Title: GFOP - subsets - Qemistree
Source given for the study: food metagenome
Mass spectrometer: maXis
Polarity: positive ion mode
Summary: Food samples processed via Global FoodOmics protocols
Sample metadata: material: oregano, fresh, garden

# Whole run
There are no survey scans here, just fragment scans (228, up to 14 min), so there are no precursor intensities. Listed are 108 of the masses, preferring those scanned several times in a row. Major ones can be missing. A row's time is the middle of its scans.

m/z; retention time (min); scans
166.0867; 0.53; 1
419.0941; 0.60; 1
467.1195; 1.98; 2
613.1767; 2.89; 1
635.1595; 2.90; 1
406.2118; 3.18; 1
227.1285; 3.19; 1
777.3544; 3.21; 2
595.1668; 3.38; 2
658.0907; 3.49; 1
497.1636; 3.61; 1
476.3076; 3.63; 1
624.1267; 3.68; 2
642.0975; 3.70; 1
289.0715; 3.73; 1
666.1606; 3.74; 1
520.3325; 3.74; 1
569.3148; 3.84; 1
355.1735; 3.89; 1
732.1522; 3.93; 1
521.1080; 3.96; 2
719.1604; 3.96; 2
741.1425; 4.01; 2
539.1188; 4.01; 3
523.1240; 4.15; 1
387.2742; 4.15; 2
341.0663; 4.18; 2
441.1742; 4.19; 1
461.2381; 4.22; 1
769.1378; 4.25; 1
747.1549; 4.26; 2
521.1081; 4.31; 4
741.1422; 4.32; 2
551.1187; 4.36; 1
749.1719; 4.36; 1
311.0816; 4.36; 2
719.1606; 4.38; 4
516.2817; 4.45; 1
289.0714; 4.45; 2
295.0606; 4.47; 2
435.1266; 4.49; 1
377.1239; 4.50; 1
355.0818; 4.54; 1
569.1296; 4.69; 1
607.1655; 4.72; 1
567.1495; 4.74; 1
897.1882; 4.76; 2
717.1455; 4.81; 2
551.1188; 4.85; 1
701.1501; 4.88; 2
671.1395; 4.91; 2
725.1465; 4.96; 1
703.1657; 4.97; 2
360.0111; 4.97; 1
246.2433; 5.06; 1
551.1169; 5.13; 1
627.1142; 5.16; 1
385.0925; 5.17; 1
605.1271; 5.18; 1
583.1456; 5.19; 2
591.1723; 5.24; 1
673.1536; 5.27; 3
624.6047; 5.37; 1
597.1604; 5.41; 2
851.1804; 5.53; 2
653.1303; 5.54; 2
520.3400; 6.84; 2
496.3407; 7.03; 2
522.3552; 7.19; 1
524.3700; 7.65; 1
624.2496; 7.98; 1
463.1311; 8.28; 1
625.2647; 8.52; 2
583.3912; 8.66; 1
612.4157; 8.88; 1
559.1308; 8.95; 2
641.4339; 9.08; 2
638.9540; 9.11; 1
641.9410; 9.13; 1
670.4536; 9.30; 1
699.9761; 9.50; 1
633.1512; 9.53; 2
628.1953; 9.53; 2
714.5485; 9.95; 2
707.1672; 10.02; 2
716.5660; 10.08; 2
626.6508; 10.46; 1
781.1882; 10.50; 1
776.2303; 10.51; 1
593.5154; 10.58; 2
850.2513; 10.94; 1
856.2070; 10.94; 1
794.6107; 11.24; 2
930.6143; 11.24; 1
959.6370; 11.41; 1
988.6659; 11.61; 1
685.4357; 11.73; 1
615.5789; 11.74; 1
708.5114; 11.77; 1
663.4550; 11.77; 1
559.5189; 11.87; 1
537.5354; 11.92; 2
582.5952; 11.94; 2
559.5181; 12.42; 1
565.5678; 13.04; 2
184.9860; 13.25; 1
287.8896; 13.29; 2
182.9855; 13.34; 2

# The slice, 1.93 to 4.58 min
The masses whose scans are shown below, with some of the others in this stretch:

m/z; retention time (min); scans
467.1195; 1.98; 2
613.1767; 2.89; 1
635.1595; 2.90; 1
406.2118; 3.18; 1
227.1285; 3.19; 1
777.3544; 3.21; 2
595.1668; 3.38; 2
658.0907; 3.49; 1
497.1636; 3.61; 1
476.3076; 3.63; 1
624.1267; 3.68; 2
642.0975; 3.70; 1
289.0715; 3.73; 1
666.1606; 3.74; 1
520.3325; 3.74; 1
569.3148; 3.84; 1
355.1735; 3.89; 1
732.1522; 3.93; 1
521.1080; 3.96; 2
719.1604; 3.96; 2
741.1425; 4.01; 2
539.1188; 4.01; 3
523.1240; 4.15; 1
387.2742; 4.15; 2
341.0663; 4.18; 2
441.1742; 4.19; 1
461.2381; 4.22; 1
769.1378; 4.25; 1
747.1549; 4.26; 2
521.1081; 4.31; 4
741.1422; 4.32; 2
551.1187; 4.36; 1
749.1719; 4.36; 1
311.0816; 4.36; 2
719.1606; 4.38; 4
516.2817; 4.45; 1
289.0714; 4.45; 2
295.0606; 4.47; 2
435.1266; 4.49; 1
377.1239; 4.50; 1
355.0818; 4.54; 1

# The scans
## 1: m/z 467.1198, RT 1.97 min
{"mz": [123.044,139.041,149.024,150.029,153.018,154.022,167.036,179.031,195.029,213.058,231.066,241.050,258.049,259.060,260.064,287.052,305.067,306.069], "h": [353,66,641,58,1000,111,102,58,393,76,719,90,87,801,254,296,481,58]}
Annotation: [M+H]+ of C21H22O12: Taxifolin 7-glucoside, O=C1c2c(O)cc(OC3OC(CO)C(O)C(O)C3O)cc2OC(c2ccc(O)c(O)c2)C1O, or an isomer much like it. Class: Flavonoids.
Peak assignments:
- 305.067 C15H13O7+
- 259.060 C14H11O5+
- 241.050 C14H9O4+
- 231.066 C13H11O4+
- 195.029 C9H7O5+
- 153.018 C7H5O4+
- 149.024 C8H5O3+
- 123.044 C7H7O2+
Ranked candidates for C21H22O12 [M+H]+:
- Taxifolin 7-glucoside, O=C1c2c(O)cc(OC3OC(CO)C(O)C(O)C3O)cc2OC(c2ccc(O)c(O)c2)C1O, p=0.09
- Taxifolin-3-glucoside, O=C1c2c(O)cc(O)cc2OC(c2ccc(O)c(O)c2)C1OC1OC(CO)C(O)C(O)C1O, p=0.05
- O=C1c2c(O)cc(O)cc2OC(c2ccc(O)c(OC3OC(CO)C(O)C(O)C3O)c2)C1O, p=0.04
- none of these, p=0.82

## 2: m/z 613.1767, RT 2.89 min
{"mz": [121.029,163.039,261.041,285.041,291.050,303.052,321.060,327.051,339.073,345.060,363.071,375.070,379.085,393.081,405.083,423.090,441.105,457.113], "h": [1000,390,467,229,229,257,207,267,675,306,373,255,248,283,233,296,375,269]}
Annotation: Tentatively O=C(CC(=O)c1c(O)c(C2OC(CO)C(O)C(O)C2O)c(O)c(C2OC(CO)C(O)C(O)C2O)c1O)c1ccc(O)cc1 or a related isomer (C27H32O16, [M+H]+).
Peak assignments:
- 441.105 C19H21O12+
- 405.083 C19H17O10+
- 393.081 C18H17O10+
- 375.070 C18H15O9+
- 363.071 C17H15O9+
- 345.060 C17H13O8+
- 339.073 C15H15O9+
- 327.051 C17H11O7+
- 321.060 C15H13O8+
- 303.052 C15H11O7+
- 291.050 C14H11O7+
- 285.041 C15H9O6+
- 163.039 C9H7O3+
- 121.029 C7H5O2+
Ranked candidates for C27H32O16 [M+H]+:
- O=C(CC(=O)c1c(O)c(C2OC(CO)C(O)C(O)C2O)c(O)c(C2OC(CO)C(O)C(O)C2O)c1O)c1ccc(O)cc1, p=0.41
- O=C1CC(O)(c2ccc(O)cc2)Oc2c1c(O)c(C1OC(CO)C(O)C(O)C1O)c(O)c2C1OC(CO)C(O)C(O)C1O, p=0.14
- none of these, p=0.45

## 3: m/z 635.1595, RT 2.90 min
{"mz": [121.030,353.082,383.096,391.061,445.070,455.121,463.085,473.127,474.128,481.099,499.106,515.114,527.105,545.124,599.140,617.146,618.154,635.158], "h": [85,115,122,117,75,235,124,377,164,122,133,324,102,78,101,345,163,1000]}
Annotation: Elutes with scan 2, and the two masses fit one molecule, C27H32O16, as [M+H]+ there and [M+Na]+ here. That would make the ion C27H32NaO16+.

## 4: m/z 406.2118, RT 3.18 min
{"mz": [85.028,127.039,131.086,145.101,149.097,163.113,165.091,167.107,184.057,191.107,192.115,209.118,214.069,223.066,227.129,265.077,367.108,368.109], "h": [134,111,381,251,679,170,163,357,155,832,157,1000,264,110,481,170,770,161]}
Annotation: Fragments with one fitting formula: 145.101 C11H13+, 131.086 C10H11+, 127.039 C6H7O3+, 85.028 C4H5O2+.

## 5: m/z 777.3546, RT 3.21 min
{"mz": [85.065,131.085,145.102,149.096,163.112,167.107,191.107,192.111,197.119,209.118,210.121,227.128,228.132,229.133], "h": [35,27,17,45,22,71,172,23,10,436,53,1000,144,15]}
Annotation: Best ion formula, uncertain: C36H57O18+.
Peak assignments:
- 227.128 C12H19O4+
- 209.118 C12H17O3+
- 191.107 C12H15O2+
- 167.107 C10H15O2+
- 149.096 C10H13O+

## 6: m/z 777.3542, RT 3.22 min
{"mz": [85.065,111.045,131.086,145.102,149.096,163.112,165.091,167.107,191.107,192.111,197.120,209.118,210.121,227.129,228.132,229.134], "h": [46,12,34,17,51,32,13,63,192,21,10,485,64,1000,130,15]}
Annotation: Best ion formula, uncertain: C36H57O18+.
Peak assignments:
- 227.129 C12H19O4+
- 209.118 C12H17O3+
- 191.107 C12H15O2+
- 167.107 C10H15O2+
- 149.096 C10H13O+
- 85.065 C5H9O+

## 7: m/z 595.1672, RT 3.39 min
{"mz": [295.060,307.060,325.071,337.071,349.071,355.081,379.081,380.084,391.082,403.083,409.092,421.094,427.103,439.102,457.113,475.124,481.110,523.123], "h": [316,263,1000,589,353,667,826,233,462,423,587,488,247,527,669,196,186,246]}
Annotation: [M+H]+, C27H30O15, c1(O)c(C2OC(CO)C(O)C(O)C2O)c(O)c(C2OC(CO)C(O)C(O)C2O)c2oc(-c3ccc(O)cc3)cc(=O)c12, Vicenin 2 [level 2] The spectrum does not separate it from 5,7-dihydroxy-3-(4-hydroxyphenyl)-6,8-bis[3,4,5-trihydroxy-6-(hydroxymethyl)oxan-2-yl]chromen-4-one (O=c1c(-c2ccc(O)cc2)coc2c(C3OC(CO)C(O)C(O)C3O)c(O)c(C3OC(CO)C(O)C(O)C3O)c(O)c12). (Flavonoids).
Peak assignments:
- 523.123 C27H23O11+
- 475.124 C23H23O11+
- 457.113 C23H21O10+
- 427.103 C22H19O9+
- 355.081 C19H15O7+
- 337.071 C19H13O6+
- 325.071 C18H13O6+
- 307.060 C18H11O5+
- 295.060 C17H11O5+

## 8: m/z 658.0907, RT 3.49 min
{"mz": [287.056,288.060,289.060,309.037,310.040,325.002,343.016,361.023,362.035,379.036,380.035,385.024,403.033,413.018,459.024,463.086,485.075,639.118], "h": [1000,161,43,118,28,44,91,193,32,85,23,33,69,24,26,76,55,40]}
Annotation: Formula candidates: C20H29NNaO20S+, score 0.55. If right, neutral C20H29NO20S, [M+Na]+.

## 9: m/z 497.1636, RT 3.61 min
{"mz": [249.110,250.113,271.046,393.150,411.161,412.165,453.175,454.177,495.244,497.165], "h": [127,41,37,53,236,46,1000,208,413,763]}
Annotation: Likely formula C21H30O12 ([M+Na]+, ion C21H30NaO12+).
Peak assignments:
- 497.165 precursor
- 453.175 C20H30NaO10+ (CO2 lost)
- 249.110 C12H18NaO4+

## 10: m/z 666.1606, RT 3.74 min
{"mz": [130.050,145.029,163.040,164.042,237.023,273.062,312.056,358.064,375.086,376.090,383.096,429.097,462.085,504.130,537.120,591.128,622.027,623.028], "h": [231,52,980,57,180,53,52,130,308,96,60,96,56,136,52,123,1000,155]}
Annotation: Losses from the precursor: C2H5NO2 to 591.128. Fragments with one fitting formula: 130.050 C5H8NO3+.

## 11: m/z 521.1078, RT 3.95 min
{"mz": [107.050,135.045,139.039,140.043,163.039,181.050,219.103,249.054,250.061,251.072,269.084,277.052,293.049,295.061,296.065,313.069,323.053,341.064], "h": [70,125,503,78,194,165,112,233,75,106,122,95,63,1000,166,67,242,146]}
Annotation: Likely formula C27H20O11 ([M+H]+, ion C27H21O11+).
Peak assignments:
- 295.061 C17H11O5+
- 251.072 C16H11O3+
- 249.054 C16H9O3+
- 181.050 C9H9O4+
- 163.039 C9H7O3+
- 139.039 C7H7O3+
- 135.045 C8H7O2+
- 107.050 C7H7O+
Ranked candidates for C27H22O12 [M+H-H2O]+:
- Lithospermic acid, O=C(C=Cc1ccc(O)c2c1C(C(=O)O)C(c1ccc(O)c(O)c1)O2)OC(Cc1ccc(O)c(O)c1)C(=O)O, p=0.09
- O=C(O)C=Cc1ccc(O)c2c1C(C(=O)OC(Cc1ccc(O)c(O)c1)C(=O)O)C(c1ccc(O)c(O)c1)O2, p=0.08
- none of these, p=0.83

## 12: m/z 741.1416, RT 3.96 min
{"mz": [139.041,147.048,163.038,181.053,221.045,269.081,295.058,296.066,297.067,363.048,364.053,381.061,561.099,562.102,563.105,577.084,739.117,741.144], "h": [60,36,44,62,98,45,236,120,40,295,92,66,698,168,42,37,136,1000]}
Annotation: Tentatively Salvianolic acid B, O=C(C=Cc1ccc(O)c2c1C(C(=O)OC(Cc1ccc(O)c(O)c1)C(=O)O)C(c1ccc(O)c(O)c1)O2)OC(Cc1ccc(O)c(O)c1)C(=O)O or a related isomer (C36H30O16, [M+Na]+). This scan alone may not settle the call.
Peak assignments:
- 741.144 precursor
- 577.084 C25H21O16+
- 561.099 C27H22NaO12+
- 381.061 C20H13O8+
- 363.048 C18H12NaO7+
- 296.066 C15H13NaO5+•
- 295.058 C15H12NaO5+
- 269.081 C16H13O4+
- 221.045 C11H9O5+
- 163.038 C7H8NaO3+
Ranked candidates for C36H30O16 [M+Na]+:
- Salvianolic acid B, O=C(C=Cc1ccc(O)c2c1C(C(=O)OC(Cc1ccc(O)c(O)c1)C(=O)O)C(c1ccc(O)c(O)c1)O2)OC(Cc1ccc(O)c(O)c1)C(=O)O, p=0.29
- O=C(C=Cc1cc(O)c2c(c1)C(C(=O)OC(Cc1ccc(O)c(O)c1)C(=O)O)C(c1ccc(O)c(O)c1)O2)OC(Cc1ccc(O)c(O)c1)C(=O)O, p=0.07
- Rabdosiin, O=C(OC(Cc1ccc(O)c(O)c1)C(=O)O)C1=Cc2cc(O)c(O)cc2C(c2ccc(O)c(O)c2)C1C(=O)OC(Cc1ccc(O)c(O)c1)C(=O)O, p=0.04
- Salvianolic acid E, O=C(C=Cc1ccc(O)c(O)c1C(=Cc1ccc(O)c(O)c1)C(=O)OC(Cc1ccc(O)c(O)c1)C(=O)O)OC(Cc1ccc(O)c(O)c1)C(=O)O, p=0.03
- none of these, p=0.57

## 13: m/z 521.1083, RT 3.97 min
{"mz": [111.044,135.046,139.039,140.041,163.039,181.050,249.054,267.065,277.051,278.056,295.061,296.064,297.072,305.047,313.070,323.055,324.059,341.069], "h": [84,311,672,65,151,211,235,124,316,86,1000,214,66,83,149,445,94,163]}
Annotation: Likely formula C27H20O11 ([M+H]+, ion C27H21O11+).
Peak assignments:
- 323.055 C18H11O6+
- 313.070 C17H13O6+
- 295.061 C17H11O5+
- 267.065 C16H11O4+
- 249.054 C16H9O3+
- 181.050 C9H9O4+
- 163.039 C9H7O3+
- 139.039 C7H7O3+
- 111.044 C6H7O2+
Ranked candidates for C27H22O12 [M+H-H2O]+:
- Lithospermic acid, O=C(C=Cc1ccc(O)c2c1C(C(=O)O)C(c1ccc(O)c(O)c1)O2)OC(Cc1ccc(O)c(O)c1)C(=O)O, p=0.09
- O=C(O)C=Cc1ccc(O)c2c1C(C(=O)OC(Cc1ccc(O)c(O)c1)C(=O)O)C(c1ccc(O)c(O)c1)O2, p=0.08
- none of these, p=0.83

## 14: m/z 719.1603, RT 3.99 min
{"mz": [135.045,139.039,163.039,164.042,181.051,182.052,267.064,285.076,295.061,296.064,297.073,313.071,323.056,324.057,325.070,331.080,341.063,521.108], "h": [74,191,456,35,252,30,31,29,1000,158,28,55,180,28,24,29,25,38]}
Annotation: Appears at about the same time as scan 12, and the two masses fit one molecule, C36H30O16, as [M+Na]+ there and [M+H]+ here. So this ion is probably C36H31O16+.
Peak assignments:
- 323.056 C18H11O6+
- 313.071 C17H13O6+
- 295.061 C17H11O5+
- 181.051 C9H9O4+
- 163.039 C9H7O3+
- 139.039 C7H7O3+
- 135.045 C8H7O2+
Ranked candidates for C36H30O16 [M+H]+:
- Rabdosiin, O=C(OC(Cc1ccc(O)c(O)c1)C(=O)O)C1=Cc2cc(O)c(O)cc2C(c2ccc(O)c(O)c2)C1C(=O)OC(Cc1ccc(O)c(O)c1)C(=O)O, p=0.17
- Salvianolic acid B, O=C(C=Cc1ccc(O)c2c1C(C(=O)OC(Cc1ccc(O)c(O)c1)C(=O)O)C(c1ccc(O)c(O)c1)O2)OC(Cc1ccc(O)c(O)c1)C(=O)O, p=0.04
- O=C(OC(Cc1ccc(O)c(O)c1)C(=O)O)C1=Cc2ccc(O)c(O)c2C(c2ccc(O)c(O)c2)C1C(=O)OC(Cc1ccc(O)c(O)c1)C(=O)O, p=0.03
- none of these, p=0.76

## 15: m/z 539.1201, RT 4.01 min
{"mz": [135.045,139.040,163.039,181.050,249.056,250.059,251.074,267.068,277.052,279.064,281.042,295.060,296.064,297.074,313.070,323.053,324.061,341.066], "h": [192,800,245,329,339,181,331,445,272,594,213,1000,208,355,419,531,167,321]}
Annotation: Composition C27H23O12+; not identified further. This scan alone may not settle the call.

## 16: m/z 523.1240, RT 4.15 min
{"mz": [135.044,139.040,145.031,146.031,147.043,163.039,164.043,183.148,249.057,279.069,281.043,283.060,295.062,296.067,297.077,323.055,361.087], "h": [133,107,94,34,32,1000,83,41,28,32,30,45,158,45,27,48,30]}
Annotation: Likely formula C27H22O11 ([M+H]+, ion C27H23O11+).
Peak assignments:
- 323.055 C18H11O6+
- 295.062 C17H11O5+
- 283.060 C16H11O5+
- 163.039 C9H7O3+
- 139.040 C7H7O3+
- 135.044 C8H7O2+

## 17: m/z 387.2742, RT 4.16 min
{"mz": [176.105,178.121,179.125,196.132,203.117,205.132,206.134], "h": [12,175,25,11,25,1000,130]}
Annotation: Composition C20H36N4NaO2+; not identified further.
Peak assignments:
- 205.132 C10H18N2NaO+
- 178.121 C9H17NNaO+

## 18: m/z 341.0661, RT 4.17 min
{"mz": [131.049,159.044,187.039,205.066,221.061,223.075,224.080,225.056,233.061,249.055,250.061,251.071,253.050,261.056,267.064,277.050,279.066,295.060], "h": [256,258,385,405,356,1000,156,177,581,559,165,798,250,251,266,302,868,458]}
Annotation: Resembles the [M+H]+ spectrum of 4-(3,4-dihydroxyphenyl)-6,7-dihydroxynaphthalene-2-carboxylic acid (O=C(O)c1cc(-c2ccc(O)c(O)c2)c2cc(O)c(O)cc2c1, m/z 313.0707); the precursor differs by +CO. Ion C18H13O7+, neutral C18H12O7. The formula is firmer than the structure.
Peak assignments:
- 295.060 C17H11O5+ (CH2O2 lost)
- 279.066 C17H11O4+ (CH2O3 lost)
- 277.050 C17H9O4+ (CH2O2 + H2O lost)
- 261.056 C17H9O3+ (CH4O4 lost)
- 251.071 C16H11O3+ (C2H2O4 lost)
- 249.055 C16H9O3+ (C2H4O4 lost)
- 233.061 C16H9O2+
- 223.075 C15H11O2+
- 221.061 C15H9O2+
- 187.039 C11H7O3+
- 159.044 C10H7O2+
- 131.049 C9H7O+

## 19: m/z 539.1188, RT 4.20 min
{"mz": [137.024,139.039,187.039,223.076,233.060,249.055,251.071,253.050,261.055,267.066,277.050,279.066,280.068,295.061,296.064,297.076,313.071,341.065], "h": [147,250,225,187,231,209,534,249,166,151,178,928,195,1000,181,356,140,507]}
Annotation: [M+H]+ of C27H22O12: Lithospermic acid, O=C(C=Cc1ccc(O)c2c1C(C(=O)O)C(c1ccc(O)c(O)c1)O2)OC(Cc1ccc(O)c(O)c1)C(=O)O, or an isomer much like it.
Peak assignments:
- 341.065 C18H13O7+
- 313.071 C17H13O6+
- 297.076 C17H13O5+
- 295.061 C17H11O5+
- 279.066 C17H11O4+
- 277.050 C17H9O4+
- 267.066 C16H11O4+
- 261.055 C17H9O3+
- 253.050 C15H9O4+
- 251.071 C16H11O3+
- 249.055 C16H9O3+
- 233.060 C16H9O2+
- 223.076 C15H11O2+
- 187.039 C11H7O3+
- 139.039 C7H7O3+
- 137.024 C7H5O3+
Ranked candidates for C27H22O12 [M+H]+:
- Lithospermic acid, O=C(C=Cc1ccc(O)c2c1C(C(=O)O)C(c1ccc(O)c(O)c1)O2)OC(Cc1ccc(O)c(O)c1)C(=O)O, p=0.19
- O=C(O)C=Cc1ccc(O)c2c1C(C(=O)OC(Cc1ccc(O)c(O)c1)C(=O)O)C(c1ccc(O)c(O)c1)O2, p=0.11
- O=C(O)C=Cc1ccc(O)c(O)c1C(=Cc1ccc(O)c(O)c1)C(=O)OC(Cc1ccc(O)c(O)c1)C(=O)O, p=0.03
- none of these, p=0.67

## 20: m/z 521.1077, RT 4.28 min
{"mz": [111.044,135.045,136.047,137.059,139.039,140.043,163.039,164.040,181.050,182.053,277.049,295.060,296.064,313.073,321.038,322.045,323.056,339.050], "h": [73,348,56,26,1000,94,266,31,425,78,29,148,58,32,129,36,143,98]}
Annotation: Likely formula C27H20O11 ([M+H]+, ion C27H21O11+).
Peak assignments:
- 339.050 C18H11O7+
- 323.056 C18H11O6+
- 295.060 C17H11O5+
- 181.050 C9H9O4+
- 163.039 C9H7O3+
- 139.039 C7H7O3+
- 135.045 C8H7O2+
- 111.044 C6H7O2+

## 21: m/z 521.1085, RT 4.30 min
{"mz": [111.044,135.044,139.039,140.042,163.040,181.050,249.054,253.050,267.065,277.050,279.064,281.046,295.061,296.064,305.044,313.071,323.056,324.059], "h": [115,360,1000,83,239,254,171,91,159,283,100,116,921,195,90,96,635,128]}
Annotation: Likely formula C27H20O11 ([M+H]+, ion C27H21O11+).
Peak assignments:
- 323.056 C18H11O6+
- 313.071 C17H13O6+
- 295.061 C17H11O5+
- 281.046 C16H9O5+
- 277.050 C17H9O4+
- 267.065 C16H11O4+
- 253.050 C15H9O4+
- 249.054 C16H9O3+
- 181.050 C9H9O4+
- 163.040 C9H7O3+
- 139.039 C7H7O3+
- 135.044 C8H7O2+
- 111.044 C6H7O2+
Ranked candidates for C27H22O12 [M+H-H2O]+:
- Lithospermic acid, O=C(C=Cc1ccc(O)c2c1C(C(=O)O)C(c1ccc(O)c(O)c1)O2)OC(Cc1ccc(O)c(O)c1)C(=O)O, p=0.09
- O=C(O)C=Cc1ccc(O)c2c1C(C(=O)OC(Cc1ccc(O)c(O)c1)C(=O)O)C(c1ccc(O)c(O)c1)O2, p=0.08
- none of these, p=0.83

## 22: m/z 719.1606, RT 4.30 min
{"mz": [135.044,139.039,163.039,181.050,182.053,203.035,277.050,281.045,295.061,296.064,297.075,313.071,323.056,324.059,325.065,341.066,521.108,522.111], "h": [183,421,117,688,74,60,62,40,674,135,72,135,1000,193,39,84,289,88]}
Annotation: [M+H]+, C36H30O16, O=C(C=Cc1ccc(O)c2c1C(C(=O)OC(Cc1ccc(O)c(O)c1)C(=O)O)C(c1ccc(O)c(O)c1)O2)OC(Cc1ccc(O)c(O)c1)C(=O)O, Salvianolic acid B [level 2].
Peak assignments:
- 521.108 C27H21O11+
- 341.066 C18H13O7+
- 323.056 C18H11O6+
- 313.071 C17H13O6+
- 295.061 C17H11O5+
- 281.045 C16H9O5+
- 277.050 C17H9O4+
- 203.035 C11H7O4+
- 181.050 C9H9O4+
- 163.039 C9H7O3+ caffeoyl acylium
- 139.039 C7H7O3+
- 135.044 C8H7O2+

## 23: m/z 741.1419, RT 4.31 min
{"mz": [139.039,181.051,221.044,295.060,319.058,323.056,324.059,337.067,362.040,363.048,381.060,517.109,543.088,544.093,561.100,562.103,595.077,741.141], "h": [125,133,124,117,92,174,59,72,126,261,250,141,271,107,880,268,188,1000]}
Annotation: Appears at about the same time as scan 22, and the two masses fit one molecule, C36H30O16, as [M+H]+ there and [M+Na]+ here. Likely Salvianolic acid B, O=C(C=Cc1ccc(O)c2c1C(C(=O)OC(Cc1ccc(O)c(O)c1)C(=O)O)C(c1ccc(O)c(O)c1)O2)OC(Cc1ccc(O)c(O)c1)C(=O)O or a close isomer (C36H30O16, [M+Na]+). Class: 2-arylbenzofuran flavonoids.
Peak assignments:
- 741.141 precursor
- 561.100 C27H22NaO12+
- 363.048 C18H12NaO7+
- 362.040 C18H11NaO7+•
- 323.056 C18H11O6+
- 319.058 C17H12NaO5+
- 295.060 C17H11O5+
- 221.044 C11H9O5+
- 139.039 C7H7O3+
Ranked candidates for C36H30O16 [M+Na]+:
- Salvianolic acid B, O=C(C=Cc1ccc(O)c2c1C(C(=O)OC(Cc1ccc(O)c(O)c1)C(=O)O)C(c1ccc(O)c(O)c1)O2)OC(Cc1ccc(O)c(O)c1)C(=O)O, p=0.38
- O=C(C=Cc1cc(O)c2c(c1)C(C(=O)OC(Cc1ccc(O)c(O)c1)C(=O)O)C(c1ccc(O)c(O)c1)O2)OC(Cc1ccc(O)c(O)c1)C(=O)O, p=0.09
- Rabdosiin, O=C(OC(Cc1ccc(O)c(O)c1)C(=O)O)C1=Cc2cc(O)c(O)cc2C(c2ccc(O)c(O)c2)C1C(=O)OC(Cc1ccc(O)c(O)c1)C(=O)O, p=0.05
- Salvianolic acid E, O=C(C=Cc1ccc(O)c(O)c1C(=Cc1ccc(O)c(O)c1)C(=O)OC(Cc1ccc(O)c(O)c1)C(=O)O)OC(Cc1ccc(O)c(O)c1)C(=O)O, p=0.05
- none of these, p=0.43

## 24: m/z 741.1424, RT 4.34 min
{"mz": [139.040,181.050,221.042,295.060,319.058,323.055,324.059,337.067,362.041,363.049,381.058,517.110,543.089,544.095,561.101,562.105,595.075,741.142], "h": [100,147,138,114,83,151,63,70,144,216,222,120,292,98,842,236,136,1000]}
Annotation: Comes out with scan 22, and the two masses fit one molecule, C36H30O16, as [M+H]+ there and [M+Na]+ here. Likely Salvianolic acid B, O=C(C=Cc1ccc(O)c2c1C(C(=O)OC(Cc1ccc(O)c(O)c1)C(=O)O)C(c1ccc(O)c(O)c1)O2)OC(Cc1ccc(O)c(O)c1)C(=O)O or a close isomer (C36H30O16, [M+Na]+).
Peak assignments:
- 741.142 precursor
- 595.075 C28H19O15+
- 561.101 C27H22NaO12+
- 543.089 C27H20NaO11+
- 517.110 C26H22NaO10+
- 381.058 C18H14NaO8+
- 363.049 C18H12NaO7+
- 362.041 C18H11NaO7+•
- 323.055 C18H11O6+
- 319.058 C17H12NaO5+
- 295.060 C17H11O5+
- 221.042 C9H10NaO5+
- 181.050 C9H9O4+
- 139.040 C7H7O3+
Ranked candidates for C36H30O16 [M+Na]+:
- Salvianolic acid B, O=C(C=Cc1ccc(O)c2c1C(C(=O)OC(Cc1ccc(O)c(O)c1)C(=O)O)C(c1ccc(O)c(O)c1)O2)OC(Cc1ccc(O)c(O)c1)C(=O)O, p=0.38
- O=C(C=Cc1cc(O)c2c(c1)C(C(=O)OC(Cc1ccc(O)c(O)c1)C(=O)O)C(c1ccc(O)c(O)c1)O2)OC(Cc1ccc(O)c(O)c1)C(=O)O, p=0.09
- Rabdosiin, O=C(OC(Cc1ccc(O)c(O)c1)C(=O)O)C1=Cc2cc(O)c(O)cc2C(c2ccc(O)c(O)c2)C1C(=O)OC(Cc1ccc(O)c(O)c1)C(=O)O, p=0.05
- Salvianolic acid E, O=C(C=Cc1ccc(O)c(O)c1C(=Cc1ccc(O)c(O)c1)C(=O)OC(Cc1ccc(O)c(O)c1)C(=O)O)OC(Cc1ccc(O)c(O)c1)C(=O)O, p=0.05
- none of these, p=0.43

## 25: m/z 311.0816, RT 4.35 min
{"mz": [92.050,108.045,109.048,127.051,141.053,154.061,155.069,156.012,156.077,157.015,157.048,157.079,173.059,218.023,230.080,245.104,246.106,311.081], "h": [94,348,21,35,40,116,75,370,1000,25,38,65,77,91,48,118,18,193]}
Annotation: [M+H]+ of C12H14N4O4S, probably Sulfadimethoxine, COc1cc(NS(=O)(=O)c2ccc(N)cc2)nc(OC)n1. Class: Benzene and substituted derivatives.
Peak assignments:
- 311.081 precursor
- 245.104 C12H13N4O2+ (H2O2S lost)
- 218.023 C6H8N3O4S+ (C6H7N lost)
- 156.077 C6H10N3O2+
- 156.012 C6H6NO2S+
- 154.061 C6H8N3O2+
- 108.045 C6H6NO+
- 92.050 C6H6N+
Ranked candidates for C12H14N4O4S [M+H]+:
- Sulfadimethoxine, COc1cc(NS(=O)(=O)c2ccc(N)cc2)nc(OC)n1, p=0.79
- sulphamoprine, COc1cc(OC)nc(NS(=O)(=O)c2ccc(N)cc2)n1, p=0.09
- Sulfadoxine, COc1ncnc(NS(=O)(=O)c2ccc(N)cc2)c1OC, p=0.05
- none of these, p=0.07

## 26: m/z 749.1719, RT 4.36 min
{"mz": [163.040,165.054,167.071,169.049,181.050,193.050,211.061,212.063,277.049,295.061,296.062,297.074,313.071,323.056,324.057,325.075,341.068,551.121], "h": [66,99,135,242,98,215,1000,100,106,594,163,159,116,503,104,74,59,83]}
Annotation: Tentatively COC(=O)C(Cc1cc(O)c(O)c(O)c1)OC(=O)C=Cc1ccc(O)c2c1C(C(=O)OC(Cc1ccc(O)c(O)c1)C(=O)O)C(c1ccc(O)c(O)c1)O2 or a related isomer (C37H32O17, [M+H]+).
Peak assignments:
- 551.121 C28H23O12+
- 323.056 C18H11O6+
- 313.071 C17H13O6+
- 295.061 C17H11O5+
- 211.061 C10H11O5+
- 193.050 C10H9O4+
- 181.050 C9H9O4+
- 169.049 C8H9O4+
- 167.071 C9H11O3+
- 165.054 C9H9O3+

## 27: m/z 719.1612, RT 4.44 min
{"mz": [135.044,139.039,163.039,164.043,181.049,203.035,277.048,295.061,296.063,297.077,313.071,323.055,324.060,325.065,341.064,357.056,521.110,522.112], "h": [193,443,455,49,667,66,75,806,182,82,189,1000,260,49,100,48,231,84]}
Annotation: Neutral formula C36H30O16 ([M+H]+); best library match Salvianolic acid B, SMILES O=C(C=Cc1ccc(O)c2c1C(C(=O)OC(Cc1ccc(O)c(O)c1)C(=O)O)C(c1ccc(O)c(O)c1)O2)OC(Cc1ccc(O)c(O)c1)C(=O)O. Belongs to 2-arylbenzofuran flavonoids.
Peak assignments:
- 521.110 C27H21O11+
- 323.055 C18H11O6+
- 313.071 C17H13O6+
- 297.077 C17H13O5+
- 295.061 C17H11O5+
- 203.035 C11H7O4+
- 181.049 C9H9O4+
- 163.039 C9H7O3+ caffeoyl acylium
- 139.039 C7H7O3+
- 135.044 C8H7O2+

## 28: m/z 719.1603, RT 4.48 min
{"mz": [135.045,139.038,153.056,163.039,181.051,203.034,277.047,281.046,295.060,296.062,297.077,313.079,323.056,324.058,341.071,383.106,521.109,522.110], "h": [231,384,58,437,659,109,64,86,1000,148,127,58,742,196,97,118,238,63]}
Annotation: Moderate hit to Salvianolic acid B, O=C(C=Cc1ccc(O)c2c1C(C(=O)OC(Cc1ccc(O)c(O)c1)C(=O)O)C(c1ccc(O)c(O)c1)O2)OC(Cc1ccc(O)c(O)c1)C(=O)O; C36H30O16 as [M+H]+. The formula is firmer than the structure.
Peak assignments:
- 521.109 C27H21O11+
- 323.056 C18H11O6+
- 297.077 C17H13O5+
- 295.060 C17H11O5+
- 281.046 C16H9O5+
- 203.034 C11H7O4+
- 181.051 C9H9O4+
- 163.039 C9H7O3+
- 135.045 C8H7O2+

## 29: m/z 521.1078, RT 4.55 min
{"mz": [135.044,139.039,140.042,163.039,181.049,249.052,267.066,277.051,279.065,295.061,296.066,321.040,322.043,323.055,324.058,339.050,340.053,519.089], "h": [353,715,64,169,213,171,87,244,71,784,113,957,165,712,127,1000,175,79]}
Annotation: Likely formula C27H20O11 ([M+H]+, ion C27H21O11+).
Peak assignments:
- 339.050 C18H11O7+
- 323.055 C18H11O6+
- 295.061 C17H11O5+
- 279.065 C17H11O4+
- 277.051 C17H9O4+
- 267.066 C16H11O4+
- 181.049 C9H9O4+
- 163.039 C9H7O3+
- 139.039 C7H7O3+
- 135.044 C8H7O2+

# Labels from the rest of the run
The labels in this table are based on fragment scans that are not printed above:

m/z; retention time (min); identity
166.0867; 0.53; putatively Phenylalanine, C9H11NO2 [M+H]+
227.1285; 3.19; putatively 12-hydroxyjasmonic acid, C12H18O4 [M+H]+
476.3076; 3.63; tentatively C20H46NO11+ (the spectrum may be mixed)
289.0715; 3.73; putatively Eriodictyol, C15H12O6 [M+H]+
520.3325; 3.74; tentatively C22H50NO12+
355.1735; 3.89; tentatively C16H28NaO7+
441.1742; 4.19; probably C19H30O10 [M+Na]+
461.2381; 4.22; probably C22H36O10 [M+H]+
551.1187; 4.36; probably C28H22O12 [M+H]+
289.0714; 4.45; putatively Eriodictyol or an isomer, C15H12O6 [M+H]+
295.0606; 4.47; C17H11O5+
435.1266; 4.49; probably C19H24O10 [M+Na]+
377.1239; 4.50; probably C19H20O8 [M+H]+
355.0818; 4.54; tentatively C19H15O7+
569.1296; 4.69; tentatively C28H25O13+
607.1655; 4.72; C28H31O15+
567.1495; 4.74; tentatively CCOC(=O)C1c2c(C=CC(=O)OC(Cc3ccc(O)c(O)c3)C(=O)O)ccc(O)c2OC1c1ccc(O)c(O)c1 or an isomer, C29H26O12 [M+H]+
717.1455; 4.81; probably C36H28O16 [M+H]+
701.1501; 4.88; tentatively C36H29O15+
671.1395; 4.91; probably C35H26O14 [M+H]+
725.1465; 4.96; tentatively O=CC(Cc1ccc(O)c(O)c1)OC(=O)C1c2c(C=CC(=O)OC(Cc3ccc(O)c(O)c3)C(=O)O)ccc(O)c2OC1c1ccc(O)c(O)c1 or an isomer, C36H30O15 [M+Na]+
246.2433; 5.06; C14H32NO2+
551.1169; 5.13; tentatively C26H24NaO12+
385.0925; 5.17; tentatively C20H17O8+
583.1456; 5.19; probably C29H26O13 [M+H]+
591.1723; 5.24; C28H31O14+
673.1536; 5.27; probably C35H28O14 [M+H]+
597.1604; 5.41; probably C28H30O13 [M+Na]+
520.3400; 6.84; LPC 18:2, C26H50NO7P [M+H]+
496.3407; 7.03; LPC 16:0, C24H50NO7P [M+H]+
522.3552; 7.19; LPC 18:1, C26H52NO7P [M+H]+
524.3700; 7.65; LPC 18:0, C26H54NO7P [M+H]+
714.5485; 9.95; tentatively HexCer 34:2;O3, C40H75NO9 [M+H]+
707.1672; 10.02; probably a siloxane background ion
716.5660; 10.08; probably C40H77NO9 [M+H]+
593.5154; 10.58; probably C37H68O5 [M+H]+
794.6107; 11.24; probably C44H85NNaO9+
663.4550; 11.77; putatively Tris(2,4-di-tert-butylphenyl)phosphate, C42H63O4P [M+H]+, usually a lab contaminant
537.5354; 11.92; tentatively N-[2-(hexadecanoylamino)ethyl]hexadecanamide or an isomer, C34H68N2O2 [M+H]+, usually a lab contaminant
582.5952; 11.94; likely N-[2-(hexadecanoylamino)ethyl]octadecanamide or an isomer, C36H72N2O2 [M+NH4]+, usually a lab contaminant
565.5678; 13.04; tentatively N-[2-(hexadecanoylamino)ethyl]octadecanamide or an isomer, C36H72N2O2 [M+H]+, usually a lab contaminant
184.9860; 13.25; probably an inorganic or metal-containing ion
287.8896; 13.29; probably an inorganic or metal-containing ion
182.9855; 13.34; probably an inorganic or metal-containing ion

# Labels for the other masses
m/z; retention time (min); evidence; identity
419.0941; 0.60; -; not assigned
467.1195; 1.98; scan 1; Taxifolin 7-glucoside or an isomer, C21H22O12 [M+H]+
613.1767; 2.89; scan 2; tentatively O=C(CC(=O)c1c(O)c(C2OC(CO)C(O)C(O)C2O)c(O)c(C2OC(CO)C(O)C(O)C2O)c1O)c1ccc(O)cc1 or an isomer, C27H32O16 [M+H]+
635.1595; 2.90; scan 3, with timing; probably [M+Na]+ of the molecule that gives 613.1767 (C27H32O16)
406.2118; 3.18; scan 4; not assigned
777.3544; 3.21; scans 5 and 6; tentatively C36H57O18+
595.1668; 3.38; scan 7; putatively Vicenin 2 or an isomer, C27H30O15 [M+H]+
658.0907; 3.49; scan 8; not assigned
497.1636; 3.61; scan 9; probably C21H30O12 [M+Na]+
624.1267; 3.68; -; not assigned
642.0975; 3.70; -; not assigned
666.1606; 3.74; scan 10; not assigned
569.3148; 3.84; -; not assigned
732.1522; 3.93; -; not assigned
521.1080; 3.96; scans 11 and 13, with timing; probably [M+H-H2O]+ of the molecule that gives 539.1188 (Lithospermic acid or an isomer)
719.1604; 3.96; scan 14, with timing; probably [M+H]+ of the molecule that gives 741.1425 (tentatively Salvianolic acid B or an isomer)
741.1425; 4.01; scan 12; tentatively Salvianolic acid B or an isomer, C36H30O16 [M+Na]+
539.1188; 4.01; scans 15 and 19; Lithospermic acid or an isomer, C27H22O12 [M+H]+
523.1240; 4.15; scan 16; probably C27H22O11 [M+H]+
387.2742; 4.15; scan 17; C20H36N4NaO2+
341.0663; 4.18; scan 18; probably C18H12O7 [M+H]+
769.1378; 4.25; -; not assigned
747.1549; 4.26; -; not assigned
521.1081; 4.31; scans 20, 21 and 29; probably C27H20O11 [M+H]+
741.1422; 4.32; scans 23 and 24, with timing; probably [M+Na]+ of the molecule that gives 719.1606 (putatively Salvianolic acid B)
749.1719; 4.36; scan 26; tentatively COC(=O)C(Cc1cc(O)c(O)c(O)c1)OC(=O)C=Cc1ccc(O)c2c1C(C(=O)OC(Cc1ccc(O)c(O)c1)C(=O)O)C(c1ccc(O)c(O)c1)O2 or an isomer, C37H32O17 [M+H]+
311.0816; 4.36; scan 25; likely Sulfadimethoxine, C12H14N4O4S [M+H]+, often an added standard
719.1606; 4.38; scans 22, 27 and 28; putatively Salvianolic acid B, C36H30O16 [M+H]+
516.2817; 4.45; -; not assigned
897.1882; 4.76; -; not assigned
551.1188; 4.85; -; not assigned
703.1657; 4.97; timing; probably [M+H]+ of the molecule that gives 725.1465 (C36H30O15)
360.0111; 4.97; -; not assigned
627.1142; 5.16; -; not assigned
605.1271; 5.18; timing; probably [M+Na]+ of the molecule that gives 583.1456 (C29H26O13)
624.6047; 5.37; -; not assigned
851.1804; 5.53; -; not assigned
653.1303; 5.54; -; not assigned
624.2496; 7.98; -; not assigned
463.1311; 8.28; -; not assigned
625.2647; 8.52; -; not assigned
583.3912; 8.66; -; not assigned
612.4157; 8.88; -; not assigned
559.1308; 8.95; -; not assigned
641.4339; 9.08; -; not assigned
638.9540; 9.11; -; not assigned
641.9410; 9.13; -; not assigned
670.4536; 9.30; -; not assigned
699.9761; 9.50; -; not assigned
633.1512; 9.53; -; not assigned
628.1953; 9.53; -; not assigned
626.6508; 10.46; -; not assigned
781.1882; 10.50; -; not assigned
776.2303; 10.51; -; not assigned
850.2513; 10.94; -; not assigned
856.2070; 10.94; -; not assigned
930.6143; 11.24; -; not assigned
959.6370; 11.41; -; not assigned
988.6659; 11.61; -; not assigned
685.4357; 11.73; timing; probably [M+Na]+ of the molecule that gives 663.4550 (putatively Tris(2,4-di-tert-butylphenyl)phosphate), usually a lab contaminant
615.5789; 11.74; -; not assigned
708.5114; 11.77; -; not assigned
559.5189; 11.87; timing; probably [M+Na]+ of the molecule that gives 537.5354 (tentatively N-[2-(hexadecanoylamino)ethyl]hexadecanamide or an isomer), usually a lab contaminant
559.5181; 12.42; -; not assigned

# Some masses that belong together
- At 2.89 min, 2 masses probably come from one molecule, tentatively O=C(CC(=O)c1c(O)c(C2OC(CO)C(O)C(O)C2O)c(O)c(C2OC(CO)C(O)C(O)C2O)c1O)c1ccc(O)cc1 or an isomer (C27H32O16): 613.1767 [M+H]+ and 635.1595 [M+Na]+.
- At 4.01 min, 2 masses probably come from one molecule, tentatively Salvianolic acid B or an isomer (C36H30O16): 741.1425 [M+Na]+ and 719.1604 [M+H]+.
- At 4.01 min, 2 masses probably come from one molecule, Lithospermic acid or an isomer (C27H22O12): 539.1188 [M+H]+ and 521.1080 [M+H-H2O]+.
- At 4.38 min, 2 masses probably come from one molecule, putatively Salvianolic acid B (C36H30O16): 719.1606 [M+H]+ and 741.1422 [M+Na]+.
- At 4.96 min, 2 masses probably come from one molecule, tentatively O=CC(Cc1ccc(O)c(O)c1)OC(=O)C1c2c(C=CC(=O)OC(Cc3ccc(O)c(O)c3)C(=O)O)ccc(O)c2OC1c1ccc(O)c(O)c1 or an isomer (C36H30O15): 725.1465 [M+Na]+ and 703.1657 [M+H]+.
- At 5.19 min, 2 masses probably come from one molecule, C29H26O13: 583.1456 [M+H]+ and 605.1271 [M+Na]+.
- At 11.77 min, 2 masses probably come from one molecule, putatively Tris(2,4-di-tert-butylphenyl)phosphate (C42H63O4P), usually a lab contaminant: 663.4550 [M+H]+ and 685.4357 [M+Na]+.
- At 11.92 min, 2 masses probably come from one molecule, tentatively N-[2-(hexadecanoylamino)ethyl]hexadecanamide or an isomer (C34H68N2O2), usually a lab contaminant: 537.5354 [M+H]+ and 559.5189 [M+Na]+.